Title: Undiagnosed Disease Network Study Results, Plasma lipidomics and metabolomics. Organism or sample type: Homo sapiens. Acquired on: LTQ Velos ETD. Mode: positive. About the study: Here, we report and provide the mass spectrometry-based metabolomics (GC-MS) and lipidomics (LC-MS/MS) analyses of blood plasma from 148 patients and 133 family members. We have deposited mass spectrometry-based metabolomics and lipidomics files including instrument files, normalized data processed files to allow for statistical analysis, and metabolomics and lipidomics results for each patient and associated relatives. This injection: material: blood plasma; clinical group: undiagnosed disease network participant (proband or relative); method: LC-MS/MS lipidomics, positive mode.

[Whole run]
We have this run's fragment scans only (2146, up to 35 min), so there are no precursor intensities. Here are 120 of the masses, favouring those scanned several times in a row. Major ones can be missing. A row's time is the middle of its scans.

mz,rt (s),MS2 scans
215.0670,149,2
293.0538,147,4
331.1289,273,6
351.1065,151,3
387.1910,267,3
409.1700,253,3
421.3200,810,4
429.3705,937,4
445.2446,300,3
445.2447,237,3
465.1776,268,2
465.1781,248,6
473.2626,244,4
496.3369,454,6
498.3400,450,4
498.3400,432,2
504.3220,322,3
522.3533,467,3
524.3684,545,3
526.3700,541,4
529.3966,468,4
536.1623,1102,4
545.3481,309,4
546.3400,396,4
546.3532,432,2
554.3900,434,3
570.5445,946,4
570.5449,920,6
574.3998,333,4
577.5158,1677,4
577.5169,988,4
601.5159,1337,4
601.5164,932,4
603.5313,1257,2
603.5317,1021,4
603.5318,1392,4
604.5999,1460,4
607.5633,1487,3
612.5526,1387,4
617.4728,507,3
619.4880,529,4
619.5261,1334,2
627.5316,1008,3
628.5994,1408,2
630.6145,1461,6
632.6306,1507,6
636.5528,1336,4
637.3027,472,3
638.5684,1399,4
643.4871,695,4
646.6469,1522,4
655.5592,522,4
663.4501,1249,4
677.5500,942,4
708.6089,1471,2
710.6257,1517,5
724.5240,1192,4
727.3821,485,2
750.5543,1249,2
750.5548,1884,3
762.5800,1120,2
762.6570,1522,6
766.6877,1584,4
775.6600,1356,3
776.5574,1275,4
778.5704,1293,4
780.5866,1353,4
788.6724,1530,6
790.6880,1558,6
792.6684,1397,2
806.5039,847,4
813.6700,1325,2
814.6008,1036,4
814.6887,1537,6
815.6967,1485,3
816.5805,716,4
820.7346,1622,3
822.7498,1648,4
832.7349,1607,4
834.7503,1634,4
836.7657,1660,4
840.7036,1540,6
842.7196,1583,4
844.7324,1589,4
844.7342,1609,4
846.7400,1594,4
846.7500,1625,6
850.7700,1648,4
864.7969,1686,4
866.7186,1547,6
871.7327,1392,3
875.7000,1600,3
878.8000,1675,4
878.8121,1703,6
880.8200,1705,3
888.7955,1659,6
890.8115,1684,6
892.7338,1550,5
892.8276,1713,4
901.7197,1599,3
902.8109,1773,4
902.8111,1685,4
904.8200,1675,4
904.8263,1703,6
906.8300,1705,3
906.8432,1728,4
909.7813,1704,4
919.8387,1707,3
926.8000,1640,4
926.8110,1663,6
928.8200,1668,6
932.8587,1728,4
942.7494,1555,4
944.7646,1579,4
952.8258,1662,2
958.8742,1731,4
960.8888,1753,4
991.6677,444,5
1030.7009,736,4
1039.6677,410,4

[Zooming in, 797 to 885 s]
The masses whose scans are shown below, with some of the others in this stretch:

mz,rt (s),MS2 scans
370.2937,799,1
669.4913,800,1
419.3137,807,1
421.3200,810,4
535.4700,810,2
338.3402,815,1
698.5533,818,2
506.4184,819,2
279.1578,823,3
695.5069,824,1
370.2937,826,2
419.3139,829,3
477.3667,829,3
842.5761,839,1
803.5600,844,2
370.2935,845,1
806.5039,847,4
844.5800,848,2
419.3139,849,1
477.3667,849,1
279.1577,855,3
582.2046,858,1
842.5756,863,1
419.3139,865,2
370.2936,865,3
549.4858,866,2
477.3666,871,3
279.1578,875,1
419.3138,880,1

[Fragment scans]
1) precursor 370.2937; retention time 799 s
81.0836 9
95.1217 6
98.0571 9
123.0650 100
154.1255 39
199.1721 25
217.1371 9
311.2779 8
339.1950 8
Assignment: Ion formula probably C21H40NO4+. This scan alone may not settle the call.
Peak assignments:
- 123.0650 C4H11O4+

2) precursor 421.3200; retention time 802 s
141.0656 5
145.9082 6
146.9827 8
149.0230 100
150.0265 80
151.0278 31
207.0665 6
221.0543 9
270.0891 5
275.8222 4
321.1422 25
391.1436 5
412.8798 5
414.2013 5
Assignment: Ion formula probably C26H43O4+. What was isolated is the M+2 isotope of that ion.

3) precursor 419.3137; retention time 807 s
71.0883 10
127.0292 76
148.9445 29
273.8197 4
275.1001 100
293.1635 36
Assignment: The ion is C26H43O4+. This scan alone may not settle the call. Much of the strong signal is not assigned to this ion.

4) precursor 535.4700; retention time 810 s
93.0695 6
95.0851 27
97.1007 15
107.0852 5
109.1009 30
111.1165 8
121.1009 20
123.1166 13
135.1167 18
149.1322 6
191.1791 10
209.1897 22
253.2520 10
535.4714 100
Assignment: The ion is C34H63O4+. Likely class: Glycerolipids.
Peak assignments:
- 93.0695 C7H9+
- 95.0851 C7H11+
- 97.1007 C7H13+
- 107.0852 C8H11+
- 109.1009 C8H13+
- 111.1165 C8H15+
- 121.1009 C9H13+
- 123.1166 C9H15+
- 135.1167 C10H15+
- 149.1322 C11H17+
- 191.1791 C14H23+
- 209.1897 C14H25O+
- 253.2520 C17H33O+
- 535.4714 precursor

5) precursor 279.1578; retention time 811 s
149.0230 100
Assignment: Ion C16H23O4+, likely [M+H]+ of C16H22O4; structure open. Likely class: Benzene and substituted derivatives.
Candidates for C16H22O4 [M+H]+, with the chance of each:
- Dibutyl phthalate, CCCCOC(=O)c1ccccc1C(=O)OCCCC: 0.29
- Diisobutyl phthalate, CC(C)COC(=O)c1ccccc1C(=O)OCC(C)C: 0.06
- Octyl hydrogen phthalate, CCCCCCCCOC(=O)c1ccccc1C(=O)O: 0.06
- other: 0.59
Peak assignments:
- 149.0230 C8H5O3+

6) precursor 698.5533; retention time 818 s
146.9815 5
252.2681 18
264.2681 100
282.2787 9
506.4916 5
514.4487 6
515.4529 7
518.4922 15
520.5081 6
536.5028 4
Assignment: [M+H]+ of HexCer 18:1;O2/16:1, C40H75NO8 (rule-based lipid annotation).
Peak assignments:
- 252.2681 C17H34N+
- 264.2681 C18H34N+
- 282.2787 C18H36NO+
- 506.4916 C33H64NO2+
- 518.4922 C34H64NO2+
- 520.5081 C34H66NO2+
- 536.5028 C34H66NO3+

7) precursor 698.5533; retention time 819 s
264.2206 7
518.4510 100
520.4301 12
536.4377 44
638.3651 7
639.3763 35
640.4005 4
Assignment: The ion is C40H76NO8+. This scan alone may not settle the call.

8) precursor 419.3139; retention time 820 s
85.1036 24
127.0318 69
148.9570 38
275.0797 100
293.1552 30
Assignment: The ion is C26H43O4+. This scan alone may not settle the call. Much of the strong signal is not assigned to this ion.

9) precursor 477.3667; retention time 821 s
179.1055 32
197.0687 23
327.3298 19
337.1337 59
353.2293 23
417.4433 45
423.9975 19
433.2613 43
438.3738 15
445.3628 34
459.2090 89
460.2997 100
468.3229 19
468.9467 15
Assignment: Ion formula probably C28H49N2O4+. This scan alone may not settle the call. Much of the strong signal is not assigned to this ion.

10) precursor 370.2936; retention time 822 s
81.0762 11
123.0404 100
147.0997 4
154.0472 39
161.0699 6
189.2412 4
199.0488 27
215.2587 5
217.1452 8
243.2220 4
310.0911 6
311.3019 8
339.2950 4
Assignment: Ion formula probably C21H40NO4+. Much of the strong signal is not assigned to this ion.

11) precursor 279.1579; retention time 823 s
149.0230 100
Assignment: Ion C16H23O4+, likely [M+H]+ of C16H22O4; structure open.
Candidates for C16H22O4 [M+H]+, with the chance of each:
- Dibutyl phthalate, CCCCOC(=O)c1ccccc1C(=O)OCCCC: 0.27
- Diisobutyl phthalate, CC(C)COC(=O)c1ccccc1C(=O)OCC(C)C: 0.06
- Octyl hydrogen phthalate, CCCCCCCCOC(=O)c1ccccc1C(=O)O: 0.06
- other: 0.61
Peak assignments:
- 149.0230 C8H5O3+

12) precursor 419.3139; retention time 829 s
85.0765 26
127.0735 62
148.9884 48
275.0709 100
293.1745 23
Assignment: Ion formula probably C26H43O4+. This scan alone may not settle the call. Much of the strong signal is not assigned to this ion.

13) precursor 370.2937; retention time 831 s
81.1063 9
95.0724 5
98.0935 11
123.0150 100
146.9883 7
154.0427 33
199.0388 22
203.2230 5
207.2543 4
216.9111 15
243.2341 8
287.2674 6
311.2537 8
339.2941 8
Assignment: Ion formula probably C21H40NO4+. This scan alone may not settle the call.

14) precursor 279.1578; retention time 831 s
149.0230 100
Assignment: Ion C16H23O4+, likely [M+H]+ of C16H22O4; structure open.
Candidates for C16H22O4 [M+H]+, with the chance of each:
- Dibutyl phthalate, CCCCOC(=O)c1ccccc1C(=O)OCCCC: 0.29
- Diisobutyl phthalate, CC(C)COC(=O)c1ccccc1C(=O)OCC(C)C: 0.07
- Octyl hydrogen phthalate, CCCCCCCCOC(=O)c1ccccc1C(=O)O: 0.06
- other: 0.58
Peak assignments:
- 149.0230 C8H5O3+

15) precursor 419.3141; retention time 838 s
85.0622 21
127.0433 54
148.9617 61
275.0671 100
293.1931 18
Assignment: Ion formula probably C26H43O4+. This scan alone may not settle the call. Much of the strong signal is not assigned to this ion.

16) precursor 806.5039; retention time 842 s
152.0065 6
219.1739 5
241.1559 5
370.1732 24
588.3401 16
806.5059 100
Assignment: [M+Na]+ of C48H69N3O6; a weak lead is CC(C)Cc1cc(Cn2c(=O)n(Cc3cc(CC(C)C)c(O)c(C(C)(C)C)c3)c(=O)n(Cc3cc(CC(C)C)c(O)c(C(C)(C)C)c3)c2=O)cc(C(C)(C)C)c1O or something close to it.
Peak assignments:
- 152.0065 C3H3N3NaO3+
- 219.1739 C15H23O+
- 241.1559 C15H22NaO+
- 370.1732 C18H25N3NaO4+
- 806.5059 precursor

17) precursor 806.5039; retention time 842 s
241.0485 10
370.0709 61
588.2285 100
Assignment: Ion formula probably C48H69N3NaO6+. This scan alone may not settle the call.

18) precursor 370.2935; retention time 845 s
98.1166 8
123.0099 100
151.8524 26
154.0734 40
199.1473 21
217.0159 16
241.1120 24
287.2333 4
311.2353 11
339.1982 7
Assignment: Ion formula probably C21H40NO4+. This scan alone may not settle the call. Much of the strong signal is not assigned to this ion.

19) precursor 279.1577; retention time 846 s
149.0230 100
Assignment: Ion C16H23O4+, likely [M+H]+ of C16H22O4; structure open.
Peak assignments:
- 149.0230 C8H5O3+

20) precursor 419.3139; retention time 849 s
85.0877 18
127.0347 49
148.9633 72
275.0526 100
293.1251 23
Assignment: Ion formula probably C26H43O4+. Much of the strong signal is not assigned to this ion.

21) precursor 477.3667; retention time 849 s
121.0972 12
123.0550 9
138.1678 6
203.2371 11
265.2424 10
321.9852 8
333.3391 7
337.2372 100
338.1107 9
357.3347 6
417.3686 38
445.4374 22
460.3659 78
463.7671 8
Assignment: Ion formula probably C28H49N2O4+.
Peak assignments:
- 121.0972 C4H13N2O2+
- 123.0550 C6H7N2O+
- 337.2372 C20H33O4+
- 357.3347 C22H45O3+
- 460.3659 C28H48N2O3+•

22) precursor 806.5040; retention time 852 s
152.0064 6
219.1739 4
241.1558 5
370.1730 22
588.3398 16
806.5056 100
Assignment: [M+Na]+ of C48H69N3O6; a weak lead is CC(C)Cc1cc(Cn2c(=O)n(Cc3cc(CC(C)C)c(O)c(C(C)(C)C)c3)c(=O)n(Cc3cc(CC(C)C)c(O)c(C(C)(C)C)c3)c2=O)cc(C(C)(C)C)c1O or something close to it.
Peak assignments:
- 152.0064 C3H3N3NaO3+
- 219.1739 C15H23O+
- 241.1558 C15H22NaO+
- 370.1730 C18H25N3NaO4+
- 806.5056 precursor

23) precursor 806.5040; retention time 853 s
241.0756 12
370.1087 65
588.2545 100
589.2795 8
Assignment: Ion formula probably C48H69N3NaO6+. This scan alone may not settle the call.

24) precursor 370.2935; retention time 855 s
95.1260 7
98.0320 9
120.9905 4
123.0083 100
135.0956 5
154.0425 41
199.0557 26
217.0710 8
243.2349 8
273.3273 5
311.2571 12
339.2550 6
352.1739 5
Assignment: Ion formula probably C21H40NO4+. This scan alone may not settle the call.
Peak assignments:
- 311.2571 C19H35O3+

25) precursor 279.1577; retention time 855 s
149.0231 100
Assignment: Ion C16H23O4+, likely [M+H]+ of C16H22O4; structure open.
Candidates for C16H22O4 [M+H]+, with the chance of each:
- Diisobutyl phthalate, CC(C)COC(=O)c1ccccc1C(=O)OCC(C)C: 0.29
- Dibutyl phthalate, CCCCOC(=O)c1ccccc1C(=O)OCCCC: 0.07
- Octyl hydrogen phthalate, CCCCCCCCOC(=O)c1ccccc1C(=O)O: 0.06
- other: 0.58
Peak assignments:
- 149.0231 C8H5O3+

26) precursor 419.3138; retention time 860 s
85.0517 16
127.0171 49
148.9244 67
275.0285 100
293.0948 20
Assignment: Ion formula probably C26H43O4+. This scan alone may not settle the call. Much of the strong signal is not assigned to this ion.

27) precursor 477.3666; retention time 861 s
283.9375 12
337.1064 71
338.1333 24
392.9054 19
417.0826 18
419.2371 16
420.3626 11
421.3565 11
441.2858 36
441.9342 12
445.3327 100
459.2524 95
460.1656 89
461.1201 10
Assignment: Ion formula probably C28H49N2O4+. This scan alone may not settle the call. Much of the strong signal is not assigned to this ion.

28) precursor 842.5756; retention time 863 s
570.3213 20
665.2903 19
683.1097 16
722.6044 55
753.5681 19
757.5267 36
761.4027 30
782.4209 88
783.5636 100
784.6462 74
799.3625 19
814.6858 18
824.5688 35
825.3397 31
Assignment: Ion formula probably C50H76N5O6+. Another ion of the same compound would help confirm this.

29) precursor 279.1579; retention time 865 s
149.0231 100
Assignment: Ion C16H23O4+, likely [M+H]+ of C16H22O4; structure open.
Candidates for C16H22O4 [M+H]+, with the chance of each:
- Dibutyl phthalate, CCCCOC(=O)c1ccccc1C(=O)OCCCC: 0.29
- Diisobutyl phthalate, CC(C)COC(=O)c1ccccc1C(=O)OCC(C)C: 0.07
- Octyl hydrogen phthalate, CCCCCCCCOC(=O)c1ccccc1C(=O)O: 0.06
- other: 0.58
Peak assignments:
- 149.0231 C8H5O3+

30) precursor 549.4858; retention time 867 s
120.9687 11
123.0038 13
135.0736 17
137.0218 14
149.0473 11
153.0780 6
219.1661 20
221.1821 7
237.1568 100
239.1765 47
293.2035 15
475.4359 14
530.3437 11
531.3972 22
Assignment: The ion is C35H65O4+. This scan alone may not settle the call. Much of the strong signal is not assigned to this ion.

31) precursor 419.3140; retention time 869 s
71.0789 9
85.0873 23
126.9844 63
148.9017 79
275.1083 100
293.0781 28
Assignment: The ion is C26H43O4+. This scan alone may not settle the call. Much of the strong signal is not assigned to this ion.

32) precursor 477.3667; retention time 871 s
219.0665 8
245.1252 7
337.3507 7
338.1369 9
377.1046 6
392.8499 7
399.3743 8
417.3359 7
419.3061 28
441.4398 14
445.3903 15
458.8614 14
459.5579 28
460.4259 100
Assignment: Ion formula probably C28H49N2O4+. This scan alone may not settle the call.

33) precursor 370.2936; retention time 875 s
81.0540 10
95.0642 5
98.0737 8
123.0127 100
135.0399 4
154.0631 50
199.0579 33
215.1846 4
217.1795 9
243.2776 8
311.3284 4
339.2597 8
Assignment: Ion formula probably C21H40NO4+. This scan alone may not settle the call.

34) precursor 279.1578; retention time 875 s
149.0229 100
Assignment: Ion C16H23O4+, likely [M+H]+ of C16H22O4; structure open. Likely class: Benzene and substituted derivatives.
Peak assignments:
- 149.0229 C8H5O3+

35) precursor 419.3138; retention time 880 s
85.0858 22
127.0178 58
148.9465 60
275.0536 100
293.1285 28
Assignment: The ion is C26H43O4+. This scan alone may not settle the call. Much of the strong signal is not assigned to this ion.

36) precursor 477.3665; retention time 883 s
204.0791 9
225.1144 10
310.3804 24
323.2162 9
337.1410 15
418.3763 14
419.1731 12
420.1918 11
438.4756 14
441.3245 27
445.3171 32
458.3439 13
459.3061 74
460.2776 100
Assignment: Ion formula probably C28H49N2O4+. This scan alone may not settle the call. Much of the strong signal is not assigned to this ion.

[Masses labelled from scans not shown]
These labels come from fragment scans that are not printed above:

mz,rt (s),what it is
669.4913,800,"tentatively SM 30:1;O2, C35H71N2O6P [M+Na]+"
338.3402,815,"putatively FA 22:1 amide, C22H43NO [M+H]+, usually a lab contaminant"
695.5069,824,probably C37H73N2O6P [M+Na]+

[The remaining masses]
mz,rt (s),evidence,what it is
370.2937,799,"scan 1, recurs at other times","tentatively C21H40NO4+ (perhaps background, or a peak's tail)"
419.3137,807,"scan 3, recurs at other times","probably C26H43O4+ (the spectrum may be mixed) (perhaps background, or a peak's tail)"
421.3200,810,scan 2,perhaps an isotope peak of C26H43O4+
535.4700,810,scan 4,C34H63O4+
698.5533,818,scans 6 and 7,"HexCer 18:1;O2/16:1, C40H75NO8 [M+H]+"
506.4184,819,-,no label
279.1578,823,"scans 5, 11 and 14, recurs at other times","probably C16H22O4 [M+H]+ (perhaps background, or a peak's tail)"
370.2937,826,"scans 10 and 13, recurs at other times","tentatively C21H40NO4+ (the spectrum may be mixed) (perhaps background, or a peak's tail)"
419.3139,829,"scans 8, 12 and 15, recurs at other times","probably C26H43O4+ (the spectrum may be mixed) (perhaps background, or a peak's tail)"
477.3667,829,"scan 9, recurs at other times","tentatively C28H49N2O4+ (the spectrum may be mixed) (perhaps background, or a peak's tail)"
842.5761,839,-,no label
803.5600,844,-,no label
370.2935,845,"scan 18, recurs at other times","tentatively C21H40NO4+ (the spectrum may be mixed) (perhaps background, or a peak's tail)"
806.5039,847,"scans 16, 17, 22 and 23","tentatively CC(C)Cc1cc(Cn2c(=O)n(Cc3cc(CC(C)C)c(O)c(C(C)(C)C)c3)c(=O)n(Cc3cc(CC(C)C)c(O)c(C(C)(C)C)c3)c2=O)cc(C(C)(C)C)c1O or an isomer, C48H69N3O6 [M+Na]+, usually a lab contaminant"
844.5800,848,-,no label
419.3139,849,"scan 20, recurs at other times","tentatively C26H43O4+ (the spectrum may be mixed) (perhaps background, or a peak's tail)"
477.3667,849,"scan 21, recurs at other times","tentatively C28H49N2O4+ (perhaps background, or a peak's tail)"
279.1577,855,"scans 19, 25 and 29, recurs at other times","probably C16H22O4 [M+H]+ (perhaps background, or a peak's tail)"
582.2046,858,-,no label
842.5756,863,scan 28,tentatively C50H76N5O6+
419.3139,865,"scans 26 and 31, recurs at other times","tentatively C26H43O4+ (the spectrum may be mixed) (perhaps background, or a peak's tail)"
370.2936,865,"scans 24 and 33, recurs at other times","tentatively C21H40NO4+ (perhaps background, or a peak's tail)"
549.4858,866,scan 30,probably C35H65O4+ (the spectrum may be mixed)
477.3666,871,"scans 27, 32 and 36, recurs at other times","tentatively C28H49N2O4+ (the spectrum may be mixed) (perhaps background, or a peak's tail)"
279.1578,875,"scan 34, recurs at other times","probably C16H22O4 [M+H]+ (perhaps background, or a peak's tail)"
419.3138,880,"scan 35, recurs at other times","probably C26H43O4+ (the spectrum may be mixed) (perhaps background, or a peak's tail)"